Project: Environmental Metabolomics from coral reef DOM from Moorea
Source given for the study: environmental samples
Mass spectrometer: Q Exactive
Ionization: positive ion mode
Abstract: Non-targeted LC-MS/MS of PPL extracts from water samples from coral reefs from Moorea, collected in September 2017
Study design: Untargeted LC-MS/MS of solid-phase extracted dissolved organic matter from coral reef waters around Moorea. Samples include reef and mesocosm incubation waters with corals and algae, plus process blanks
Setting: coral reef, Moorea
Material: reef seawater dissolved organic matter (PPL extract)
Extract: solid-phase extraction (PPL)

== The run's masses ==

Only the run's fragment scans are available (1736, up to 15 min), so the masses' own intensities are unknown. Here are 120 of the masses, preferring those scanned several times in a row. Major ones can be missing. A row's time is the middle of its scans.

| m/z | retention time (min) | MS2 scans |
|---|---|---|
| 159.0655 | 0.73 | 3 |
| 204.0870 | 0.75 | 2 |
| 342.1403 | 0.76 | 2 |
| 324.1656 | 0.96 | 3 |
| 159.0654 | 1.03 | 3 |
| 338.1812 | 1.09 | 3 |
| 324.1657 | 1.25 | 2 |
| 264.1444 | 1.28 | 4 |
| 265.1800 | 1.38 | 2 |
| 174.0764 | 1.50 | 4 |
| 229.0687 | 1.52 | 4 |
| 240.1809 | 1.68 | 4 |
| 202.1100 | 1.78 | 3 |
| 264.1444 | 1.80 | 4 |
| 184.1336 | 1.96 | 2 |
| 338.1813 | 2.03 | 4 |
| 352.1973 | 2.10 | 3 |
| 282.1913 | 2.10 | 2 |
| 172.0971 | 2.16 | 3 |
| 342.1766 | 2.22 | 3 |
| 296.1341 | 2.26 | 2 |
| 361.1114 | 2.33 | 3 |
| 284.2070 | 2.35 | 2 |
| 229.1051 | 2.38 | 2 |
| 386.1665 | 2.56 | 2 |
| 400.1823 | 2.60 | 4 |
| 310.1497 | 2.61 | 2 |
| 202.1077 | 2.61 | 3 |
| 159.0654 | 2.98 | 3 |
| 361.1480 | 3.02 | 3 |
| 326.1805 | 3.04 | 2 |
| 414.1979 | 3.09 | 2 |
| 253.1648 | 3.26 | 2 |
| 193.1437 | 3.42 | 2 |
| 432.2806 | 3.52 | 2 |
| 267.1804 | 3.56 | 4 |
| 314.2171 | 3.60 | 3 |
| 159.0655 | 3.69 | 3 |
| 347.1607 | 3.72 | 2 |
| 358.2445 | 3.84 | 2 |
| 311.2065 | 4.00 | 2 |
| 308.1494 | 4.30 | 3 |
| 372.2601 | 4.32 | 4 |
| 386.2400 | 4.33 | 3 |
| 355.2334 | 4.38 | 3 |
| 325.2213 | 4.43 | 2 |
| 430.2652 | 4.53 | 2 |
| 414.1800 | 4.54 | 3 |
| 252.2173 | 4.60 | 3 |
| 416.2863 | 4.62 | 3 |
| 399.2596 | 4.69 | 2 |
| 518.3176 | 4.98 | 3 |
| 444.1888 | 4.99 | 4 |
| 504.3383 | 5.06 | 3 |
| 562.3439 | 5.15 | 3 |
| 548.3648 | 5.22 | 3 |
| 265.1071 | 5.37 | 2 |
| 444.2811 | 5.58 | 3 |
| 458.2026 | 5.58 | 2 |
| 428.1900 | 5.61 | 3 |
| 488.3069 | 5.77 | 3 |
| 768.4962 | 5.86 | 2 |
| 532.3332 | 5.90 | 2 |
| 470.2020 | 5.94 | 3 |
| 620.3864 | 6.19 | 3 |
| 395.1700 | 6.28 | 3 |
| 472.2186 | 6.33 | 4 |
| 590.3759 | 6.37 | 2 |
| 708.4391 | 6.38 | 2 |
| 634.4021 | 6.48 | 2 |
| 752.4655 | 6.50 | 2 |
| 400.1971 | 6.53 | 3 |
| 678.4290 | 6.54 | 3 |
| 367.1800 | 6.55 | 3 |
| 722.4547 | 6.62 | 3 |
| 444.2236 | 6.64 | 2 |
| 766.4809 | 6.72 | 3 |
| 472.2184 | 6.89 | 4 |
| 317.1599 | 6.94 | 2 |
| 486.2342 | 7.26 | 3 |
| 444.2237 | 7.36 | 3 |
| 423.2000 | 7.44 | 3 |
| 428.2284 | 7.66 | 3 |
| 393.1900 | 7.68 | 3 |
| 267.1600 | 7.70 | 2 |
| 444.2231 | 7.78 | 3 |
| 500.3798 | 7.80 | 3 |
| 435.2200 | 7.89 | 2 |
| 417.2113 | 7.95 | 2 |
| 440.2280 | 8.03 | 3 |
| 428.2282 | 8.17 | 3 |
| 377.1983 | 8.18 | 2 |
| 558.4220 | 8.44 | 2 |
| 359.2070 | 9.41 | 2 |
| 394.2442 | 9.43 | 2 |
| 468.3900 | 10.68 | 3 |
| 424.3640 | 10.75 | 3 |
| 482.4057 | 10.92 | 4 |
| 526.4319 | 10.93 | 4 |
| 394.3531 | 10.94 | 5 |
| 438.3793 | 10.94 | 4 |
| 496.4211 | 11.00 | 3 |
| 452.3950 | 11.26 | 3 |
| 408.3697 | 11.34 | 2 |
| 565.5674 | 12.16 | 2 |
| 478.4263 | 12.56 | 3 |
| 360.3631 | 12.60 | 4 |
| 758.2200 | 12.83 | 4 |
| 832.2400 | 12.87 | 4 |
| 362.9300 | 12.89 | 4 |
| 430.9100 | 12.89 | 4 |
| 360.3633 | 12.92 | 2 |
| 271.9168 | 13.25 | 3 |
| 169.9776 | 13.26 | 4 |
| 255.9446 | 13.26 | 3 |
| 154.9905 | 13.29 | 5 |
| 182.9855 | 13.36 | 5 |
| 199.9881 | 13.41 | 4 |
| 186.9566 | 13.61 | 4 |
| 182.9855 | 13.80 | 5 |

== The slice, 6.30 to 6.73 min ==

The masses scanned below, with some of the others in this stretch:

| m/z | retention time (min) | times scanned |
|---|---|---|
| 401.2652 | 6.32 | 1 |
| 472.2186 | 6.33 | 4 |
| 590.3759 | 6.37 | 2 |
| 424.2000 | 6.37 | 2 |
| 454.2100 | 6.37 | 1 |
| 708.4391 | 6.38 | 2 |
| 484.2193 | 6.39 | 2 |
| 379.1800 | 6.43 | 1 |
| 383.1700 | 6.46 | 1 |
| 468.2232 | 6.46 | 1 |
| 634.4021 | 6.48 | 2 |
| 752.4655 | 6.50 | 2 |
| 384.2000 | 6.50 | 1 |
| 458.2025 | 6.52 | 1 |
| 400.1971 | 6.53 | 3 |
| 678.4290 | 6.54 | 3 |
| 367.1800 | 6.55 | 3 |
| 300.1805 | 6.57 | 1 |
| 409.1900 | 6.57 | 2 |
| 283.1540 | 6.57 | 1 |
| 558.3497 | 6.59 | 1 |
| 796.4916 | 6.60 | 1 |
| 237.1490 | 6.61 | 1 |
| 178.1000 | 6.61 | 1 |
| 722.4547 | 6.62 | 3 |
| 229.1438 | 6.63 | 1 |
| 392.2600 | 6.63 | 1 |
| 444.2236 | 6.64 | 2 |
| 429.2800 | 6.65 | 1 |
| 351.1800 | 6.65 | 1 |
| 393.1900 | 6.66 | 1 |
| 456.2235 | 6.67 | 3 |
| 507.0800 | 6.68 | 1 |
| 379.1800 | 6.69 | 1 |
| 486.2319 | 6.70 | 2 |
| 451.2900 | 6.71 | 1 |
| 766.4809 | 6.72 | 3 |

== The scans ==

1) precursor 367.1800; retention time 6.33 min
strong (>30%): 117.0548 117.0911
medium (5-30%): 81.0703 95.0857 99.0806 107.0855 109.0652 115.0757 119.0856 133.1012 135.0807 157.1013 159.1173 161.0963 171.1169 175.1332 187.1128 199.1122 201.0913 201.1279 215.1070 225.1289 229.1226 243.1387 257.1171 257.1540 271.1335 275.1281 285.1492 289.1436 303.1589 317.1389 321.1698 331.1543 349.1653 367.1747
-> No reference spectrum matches. No formula scored well. Small ions: 171.1169 C13H15+, 159.1173 C12H15+, 157.1013 C12H13+, 135.0807 C9H11O+, 133.1012 C10H13+, 119.0856 C9H11+, 117.0911 C6H13O2+, 117.0548 C5H9O3+, 115.0757 C6H11O2+, 109.0652 C7H9O+, 107.0855 C8H11+, 99.0806 C6H11O+, 95.0857 C7H11+, 81.0703 C6H9+.

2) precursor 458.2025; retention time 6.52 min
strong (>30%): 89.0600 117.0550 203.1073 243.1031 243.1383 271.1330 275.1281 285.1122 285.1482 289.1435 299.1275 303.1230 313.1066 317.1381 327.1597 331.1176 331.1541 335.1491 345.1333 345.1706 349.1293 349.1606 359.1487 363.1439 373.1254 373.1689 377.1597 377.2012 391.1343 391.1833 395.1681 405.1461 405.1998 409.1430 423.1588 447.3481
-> Composition C21H32NO10+; not identified further. A better scan would help confirm this. Confidence 0.97.
Fragment ions:
89.0600 C4H9O2+
117.0550 C5H9O3+
203.1073 C13H15O2+
243.1383 C16H19O2+
275.1281 C16H19O4+
285.1482 C18H21O3+
289.1435 C17H21O4+
299.1275 C18H19O4+
313.1066 C18H17O5+
317.1381 C18H21O5+
327.1597 C20H23O4+
331.1176 C18H19O6+
331.1541 C19H23O5+
335.1491 C18H23O6+
345.1333 C19H21O6+
345.1706 C20H25O5+
349.1293 C18H21O7+
359.1487 C20H23O6+
363.1439 C19H23O7+
377.1597 C20H25O7+
391.1833 C17H29NO9+•
405.1998 C18H31NO9+•

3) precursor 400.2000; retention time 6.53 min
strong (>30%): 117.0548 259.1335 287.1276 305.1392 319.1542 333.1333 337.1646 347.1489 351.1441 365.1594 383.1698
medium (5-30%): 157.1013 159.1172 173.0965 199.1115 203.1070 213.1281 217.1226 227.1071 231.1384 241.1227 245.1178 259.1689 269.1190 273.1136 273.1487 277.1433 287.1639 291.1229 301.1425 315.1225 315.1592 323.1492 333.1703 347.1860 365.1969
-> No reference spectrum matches. No formula scored well. Small ions: 159.1172 C12H15+, 157.1013 C12H13+, 117.0548 C5H9O3+.

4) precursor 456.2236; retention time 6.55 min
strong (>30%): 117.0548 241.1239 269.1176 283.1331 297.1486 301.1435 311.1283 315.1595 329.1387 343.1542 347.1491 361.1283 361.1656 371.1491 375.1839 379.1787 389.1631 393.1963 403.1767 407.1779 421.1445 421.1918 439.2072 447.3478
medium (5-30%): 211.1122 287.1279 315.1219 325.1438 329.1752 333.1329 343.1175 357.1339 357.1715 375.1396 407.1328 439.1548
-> C22H34NO9+; most likely C22H30O9 as [M+NH4]+. No structure assigned. Confidence 0.96.
Fragment ions:
117.0548 C5H9O3+
211.1122 C15H15O+
297.1486 C19H21O3+
311.1283 C19H19O4+
315.1595 C19H23O4+
325.1438 C20H21O4+
329.1387 C19H21O5+
329.1752 C20H25O4+
343.1175 C19H19O6+
343.1542 C20H23O5+
347.1491 C19H23O6+
357.1339 C20H21O6+
357.1715 C21H25O5+
361.1283 C19H21O7+
361.1656 C20H25O6+
371.1491 C21H23O6+
403.1767 C22H27O7+ (loss of 2 H2O + NH3)

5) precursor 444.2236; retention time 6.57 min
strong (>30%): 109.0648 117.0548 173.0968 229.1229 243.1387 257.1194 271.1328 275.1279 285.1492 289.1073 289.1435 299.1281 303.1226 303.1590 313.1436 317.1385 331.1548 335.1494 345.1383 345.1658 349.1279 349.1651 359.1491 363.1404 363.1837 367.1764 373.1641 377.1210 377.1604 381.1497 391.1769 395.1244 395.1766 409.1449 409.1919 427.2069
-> C21H34NO9+; most likely C21H30O9 as [M+NH4]+. No structure assigned. Confidence 0.93.
Fragment ions:
109.0648 C7H9O+
117.0548 C5H9O3+
173.0968 C12H13O+
229.1229 C15H17O2+
243.1387 C16H19O2+
285.1492 C18H21O3+
299.1281 C18H19O4+
303.1590 C18H23O4+
313.1436 C19H21O4+
317.1385 C18H21O5+
331.1548 C19H23O5+
335.1494 C18H23O6+
349.1279 C18H21O7+
349.1651 C19H25O6+
359.1491 C20H23O6+
367.1764 C19H27O7+ (loss of C2H7NO2)
373.1641 C21H25O6+
377.1604 C20H25O7+
391.1769 C21H27O7+ (loss of 2 H2O + NH3)

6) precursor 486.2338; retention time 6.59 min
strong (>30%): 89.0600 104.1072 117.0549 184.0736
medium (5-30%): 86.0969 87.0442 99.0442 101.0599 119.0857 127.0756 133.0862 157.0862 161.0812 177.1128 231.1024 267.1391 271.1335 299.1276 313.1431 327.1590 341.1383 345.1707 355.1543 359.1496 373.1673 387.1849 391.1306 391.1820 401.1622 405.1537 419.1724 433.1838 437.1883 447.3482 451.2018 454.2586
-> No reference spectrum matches. Candidate ion formulas, none certain: C24H40NO5S2+ 0.14. Small ions: 161.0812 C7H13O4+, 157.0862 C8H13O3+, 133.0862 C6H13O3+, 127.0756 C7H11O2+, 119.0857 C9H11+, 117.0549 C5H9O3+, 104.1072 C5H14NO+, 101.0599 C5H9O2+, 99.0442 C5H7O2+, 89.0600 C4H9O2+, 87.0442 C4H7O2+, 86.0969 C5H12N+. Often a marker: 133.0862 (polyethylene glycol unit), 104.1072 (choline), 89.0600 (polyethylene glycol unit); isomers are possible.

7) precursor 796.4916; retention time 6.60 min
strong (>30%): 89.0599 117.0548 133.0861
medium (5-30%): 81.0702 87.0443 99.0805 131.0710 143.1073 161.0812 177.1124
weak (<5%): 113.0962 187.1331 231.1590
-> Ion formula probably C35H74NO18+. Confidence 0.55.
Fragment ions:
81.0702 C6H9+
87.0443 C4H7O2+
89.0599 C4H9O2+
99.0805 C6H11O+
113.0962 C7H13O+
117.0548 C5H9O3+
131.0710 C6H11O3+
133.0861 C6H13O3+
143.1073 C8H15O2+
161.0812 C7H13O4+
177.1124 C8H17O4+

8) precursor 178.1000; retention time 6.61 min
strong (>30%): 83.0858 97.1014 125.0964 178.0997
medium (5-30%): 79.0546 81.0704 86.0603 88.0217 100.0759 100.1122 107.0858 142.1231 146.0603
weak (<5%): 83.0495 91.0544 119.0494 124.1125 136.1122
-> Tentatively 8-chlorooctanamide, NC(=O)CCCCCCCCl (C8H16ClNO, [M+H]+). Confidence 0.64.
Structure candidates for C8H16ClNO [M+H]+, most likely first:
0.64 8-chlorooctanamide, NC(=O)CCCCCCCCl
0.36 other
Fragment ions:
79.0546 C6H7+
81.0704 C6H9+
83.0858 C6H11+ (loss of C2H6ClNO)
86.0603 C4H8NO+ (loss of C4H9Cl)
97.1014 C7H13+ (loss of CH4ClNO)
100.0759 C5H10NO+ (loss of C3H7Cl)
100.1122 C6H14N+ (loss of C2H3ClO)
124.1125 C8H14N+
142.1231 C8H16NO+ (loss of HCl)
178.0997 precursor

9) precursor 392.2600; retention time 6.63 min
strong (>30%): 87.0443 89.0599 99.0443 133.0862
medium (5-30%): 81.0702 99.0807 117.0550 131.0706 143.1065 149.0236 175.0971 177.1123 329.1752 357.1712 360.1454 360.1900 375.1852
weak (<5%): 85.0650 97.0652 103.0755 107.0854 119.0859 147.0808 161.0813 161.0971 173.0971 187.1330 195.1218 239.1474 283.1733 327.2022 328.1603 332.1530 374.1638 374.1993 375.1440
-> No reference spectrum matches. No formula scored well. Small ions: 133.0862 C6H13O3+, 131.0706 C6H11O3+, 117.0550 C5H9O3+, 99.0807 C6H11O+, 99.0443 C5H7O2+, 89.0599 C4H9O2+, 87.0443 C4H7O2+, 81.0702 C6H9+. Often a marker: 133.0862 (polyethylene glycol unit), 89.0599 (polyethylene glycol unit); isomers are possible.

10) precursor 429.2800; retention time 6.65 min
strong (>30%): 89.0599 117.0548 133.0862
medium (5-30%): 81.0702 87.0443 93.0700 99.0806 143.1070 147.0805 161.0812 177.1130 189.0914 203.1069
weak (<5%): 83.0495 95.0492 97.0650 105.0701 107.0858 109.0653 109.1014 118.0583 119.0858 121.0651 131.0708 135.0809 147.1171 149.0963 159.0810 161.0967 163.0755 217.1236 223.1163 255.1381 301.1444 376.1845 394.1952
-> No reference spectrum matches. No formula scored well. Small ions: 161.0812 C7H13O4+, 143.1070 C8H15O2+, 133.0862 C6H13O3+, 117.0548 C5H9O3+, 99.0806 C6H11O+, 93.0700 C7H9+, 89.0599 C4H9O2+, 87.0443 C4H7O2+, 81.0702 C6H9+. Often a marker: 133.0862 (polyethylene glycol unit), 89.0599 (polyethylene glycol unit); isomers are possible.

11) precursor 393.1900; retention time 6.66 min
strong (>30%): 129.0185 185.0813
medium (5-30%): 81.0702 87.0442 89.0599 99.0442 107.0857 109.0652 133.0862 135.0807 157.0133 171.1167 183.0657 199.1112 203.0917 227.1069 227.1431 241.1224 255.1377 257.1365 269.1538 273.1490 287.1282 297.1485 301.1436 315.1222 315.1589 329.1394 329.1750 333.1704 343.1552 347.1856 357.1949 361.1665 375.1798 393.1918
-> Ion formula probably C21H29O7+. Confidence 0.75.
Fragment ions:
81.0702 C6H9+
87.0442 C4H7O2+
89.0599 C4H9O2+
99.0442 C5H7O2+
107.0857 C8H11+
109.0652 C7H9O+
129.0185 C5H5O4+
133.0862 C6H13O3+
135.0807 C9H11O+
157.0133 C6H5O5+
171.1167 C13H15+
183.0657 C9H11O4+
185.0813 C9H13O4+
199.1112 C14H15O+
203.0917 C9H15O5+
227.1069 C15H15O2+
227.1431 C16H19O+
241.1224 C16H17O2+
255.1377 C17H19O2+
269.1538 C18H21O2+
273.1490 C17H21O3+
287.1282 C17H19O4+
297.1485 C19H21O3+
301.1436 C18H21O4+ (loss of C3H8O3)
315.1222 C18H19O5+
315.1589 C19H23O4+ (loss of C2H6O3)
329.1394 C19H21O5+
329.1750 C20H25O4+ (loss of CH2O2 + H2O)
333.1704 C19H25O5+ (loss of C2H4O2)
343.1552 C20H23O5+
347.1856 C20H27O5+ (loss of CH2O2)
361.1665 C20H25O6+ (loss of CH4O)
375.1798 C21H27O6+ (loss of H2O)
393.1918 precursor

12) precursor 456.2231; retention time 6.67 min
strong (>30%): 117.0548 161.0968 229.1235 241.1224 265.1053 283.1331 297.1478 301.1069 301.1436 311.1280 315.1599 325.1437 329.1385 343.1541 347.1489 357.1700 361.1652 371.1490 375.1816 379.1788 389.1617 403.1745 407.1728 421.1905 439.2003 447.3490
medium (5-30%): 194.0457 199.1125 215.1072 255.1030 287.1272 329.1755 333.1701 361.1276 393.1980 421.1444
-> Composition C22H34NO9+; not identified further. Confidence 1.00.
Fragment ions:
117.0548 C5H9O3+
161.0968 C11H13O+
194.0457 C9H8NO4+
199.1125 C14H15O+
215.1072 C14H15O2+
229.1235 C15H17O2+
241.1224 C16H17O2+
297.1478 C19H21O3+
311.1280 C19H19O4+
315.1599 C19H23O4+
325.1437 C20H21O4+
329.1385 C19H21O5+
329.1755 C20H25O4+
333.1701 C19H25O5+
343.1541 C20H23O5+
347.1489 C19H23O6+
357.1700 C21H25O5+
361.1276 C19H21O7+
361.1652 C20H25O6+
371.1490 C21H23O6+
375.1816 C21H27O6+
389.1617 C21H25O7+
403.1745 C22H27O7+ (loss of 2 H2O + NH3)

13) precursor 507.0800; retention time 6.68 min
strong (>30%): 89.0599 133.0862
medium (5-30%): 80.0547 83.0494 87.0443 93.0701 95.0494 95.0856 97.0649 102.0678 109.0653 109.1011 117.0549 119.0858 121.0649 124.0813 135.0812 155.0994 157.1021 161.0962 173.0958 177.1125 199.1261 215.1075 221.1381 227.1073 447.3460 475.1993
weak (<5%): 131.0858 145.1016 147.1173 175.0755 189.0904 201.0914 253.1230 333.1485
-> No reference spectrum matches. No formula scored well. Small ions: 157.1021 C12H13+, 135.0812 C9H11O+, 133.0862 C6H13O3+, 121.0649 C8H9O+, 119.0858 C9H11+, 117.0549 C5H9O3+, 109.1011 C8H13+, 109.0653 C7H9O+, 97.0649 C6H9O+, 95.0856 C7H11+, 95.0494 C6H7O+, 93.0701 C7H9+, 89.0599 C4H9O2+, 87.0443 C4H7O2+, 83.0494 C5H7O+. Often a marker: 133.0862 (polyethylene glycol unit), 89.0599 (polyethylene glycol unit); isomers are possible.

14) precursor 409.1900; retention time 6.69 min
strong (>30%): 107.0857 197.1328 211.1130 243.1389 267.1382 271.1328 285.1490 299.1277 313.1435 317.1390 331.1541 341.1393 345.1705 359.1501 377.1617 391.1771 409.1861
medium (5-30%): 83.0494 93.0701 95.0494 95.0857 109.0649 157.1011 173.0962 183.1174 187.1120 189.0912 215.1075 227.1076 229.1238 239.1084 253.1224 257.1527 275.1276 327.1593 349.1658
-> Likely calcium adduct ion: CaC17H36NO5Cl+. Confidence 0.80.

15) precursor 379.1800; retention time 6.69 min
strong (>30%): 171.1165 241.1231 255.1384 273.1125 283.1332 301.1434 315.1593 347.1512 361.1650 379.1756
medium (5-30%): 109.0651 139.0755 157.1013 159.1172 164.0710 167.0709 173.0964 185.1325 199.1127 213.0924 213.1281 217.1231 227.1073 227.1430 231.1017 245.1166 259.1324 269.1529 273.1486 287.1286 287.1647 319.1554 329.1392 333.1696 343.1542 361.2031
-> Likely calcium adduct ion: CaC16H34NO4Cl+. Confidence 0.55.

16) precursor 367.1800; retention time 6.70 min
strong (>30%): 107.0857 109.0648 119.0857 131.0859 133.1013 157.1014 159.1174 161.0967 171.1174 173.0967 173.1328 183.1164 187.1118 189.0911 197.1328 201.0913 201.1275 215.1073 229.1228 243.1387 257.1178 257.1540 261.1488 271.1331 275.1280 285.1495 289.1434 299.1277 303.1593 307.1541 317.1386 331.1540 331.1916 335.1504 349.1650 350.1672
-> Likely calcium adduct ion: CaC18H31O5+. Confidence 0.52.

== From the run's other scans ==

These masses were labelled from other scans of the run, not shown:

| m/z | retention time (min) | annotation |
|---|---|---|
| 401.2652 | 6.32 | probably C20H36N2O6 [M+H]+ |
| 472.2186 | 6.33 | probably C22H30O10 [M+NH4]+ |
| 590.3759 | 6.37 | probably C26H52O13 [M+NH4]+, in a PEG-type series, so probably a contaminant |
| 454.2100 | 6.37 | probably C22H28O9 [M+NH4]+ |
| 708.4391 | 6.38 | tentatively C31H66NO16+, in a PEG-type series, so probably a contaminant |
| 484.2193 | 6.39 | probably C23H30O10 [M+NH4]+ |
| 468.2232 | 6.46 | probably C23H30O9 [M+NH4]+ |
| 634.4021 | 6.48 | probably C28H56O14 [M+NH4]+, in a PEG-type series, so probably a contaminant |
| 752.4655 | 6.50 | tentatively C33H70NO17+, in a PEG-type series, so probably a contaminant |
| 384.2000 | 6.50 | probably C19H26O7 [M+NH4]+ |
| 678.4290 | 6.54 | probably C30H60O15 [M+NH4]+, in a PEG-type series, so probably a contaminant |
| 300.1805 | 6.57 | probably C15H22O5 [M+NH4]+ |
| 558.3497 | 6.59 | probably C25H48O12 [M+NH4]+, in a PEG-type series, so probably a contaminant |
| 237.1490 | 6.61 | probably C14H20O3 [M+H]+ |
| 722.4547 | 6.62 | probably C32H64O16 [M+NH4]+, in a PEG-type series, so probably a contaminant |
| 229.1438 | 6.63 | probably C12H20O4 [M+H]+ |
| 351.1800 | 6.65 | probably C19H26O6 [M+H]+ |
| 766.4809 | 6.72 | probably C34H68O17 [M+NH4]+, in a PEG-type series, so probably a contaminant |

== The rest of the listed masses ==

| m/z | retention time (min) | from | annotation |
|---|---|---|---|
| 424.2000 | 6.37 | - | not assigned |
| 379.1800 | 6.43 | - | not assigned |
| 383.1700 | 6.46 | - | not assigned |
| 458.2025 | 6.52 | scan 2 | probably C21H32NO10+ |
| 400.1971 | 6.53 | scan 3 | not assigned |
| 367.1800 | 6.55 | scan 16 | probably a calcium adduct ion |
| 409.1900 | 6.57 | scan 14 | probably a calcium adduct ion |
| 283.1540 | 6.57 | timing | probably [M+H]+ of the molecule that gives 300.1805 (C15H22O5) |
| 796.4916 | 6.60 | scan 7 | tentatively C35H74NO18+, in a PEG-type series, so probably a contaminant |
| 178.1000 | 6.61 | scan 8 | tentatively 8-chlorooctanamide, C8H16ClNO [M+H]+ |
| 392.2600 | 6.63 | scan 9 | not assigned |
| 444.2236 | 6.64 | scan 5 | probably C21H30O9 [M+NH4]+ |
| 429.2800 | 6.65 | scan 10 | not assigned |
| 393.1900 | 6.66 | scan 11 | tentatively C21H29O7+ |
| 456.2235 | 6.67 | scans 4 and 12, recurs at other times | probably C22H30O9 [M+NH4]+ (perhaps background, or a peak's tail) |
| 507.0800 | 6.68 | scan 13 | not assigned |
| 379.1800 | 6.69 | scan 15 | probably a calcium adduct ion |
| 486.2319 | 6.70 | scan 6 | not assigned |
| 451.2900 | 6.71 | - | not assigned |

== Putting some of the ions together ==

- At 6.57 min, 2 masses probably come from one molecule, C15H22O5: 300.1805 [M+NH4]+ and 283.1540 [M+H]+.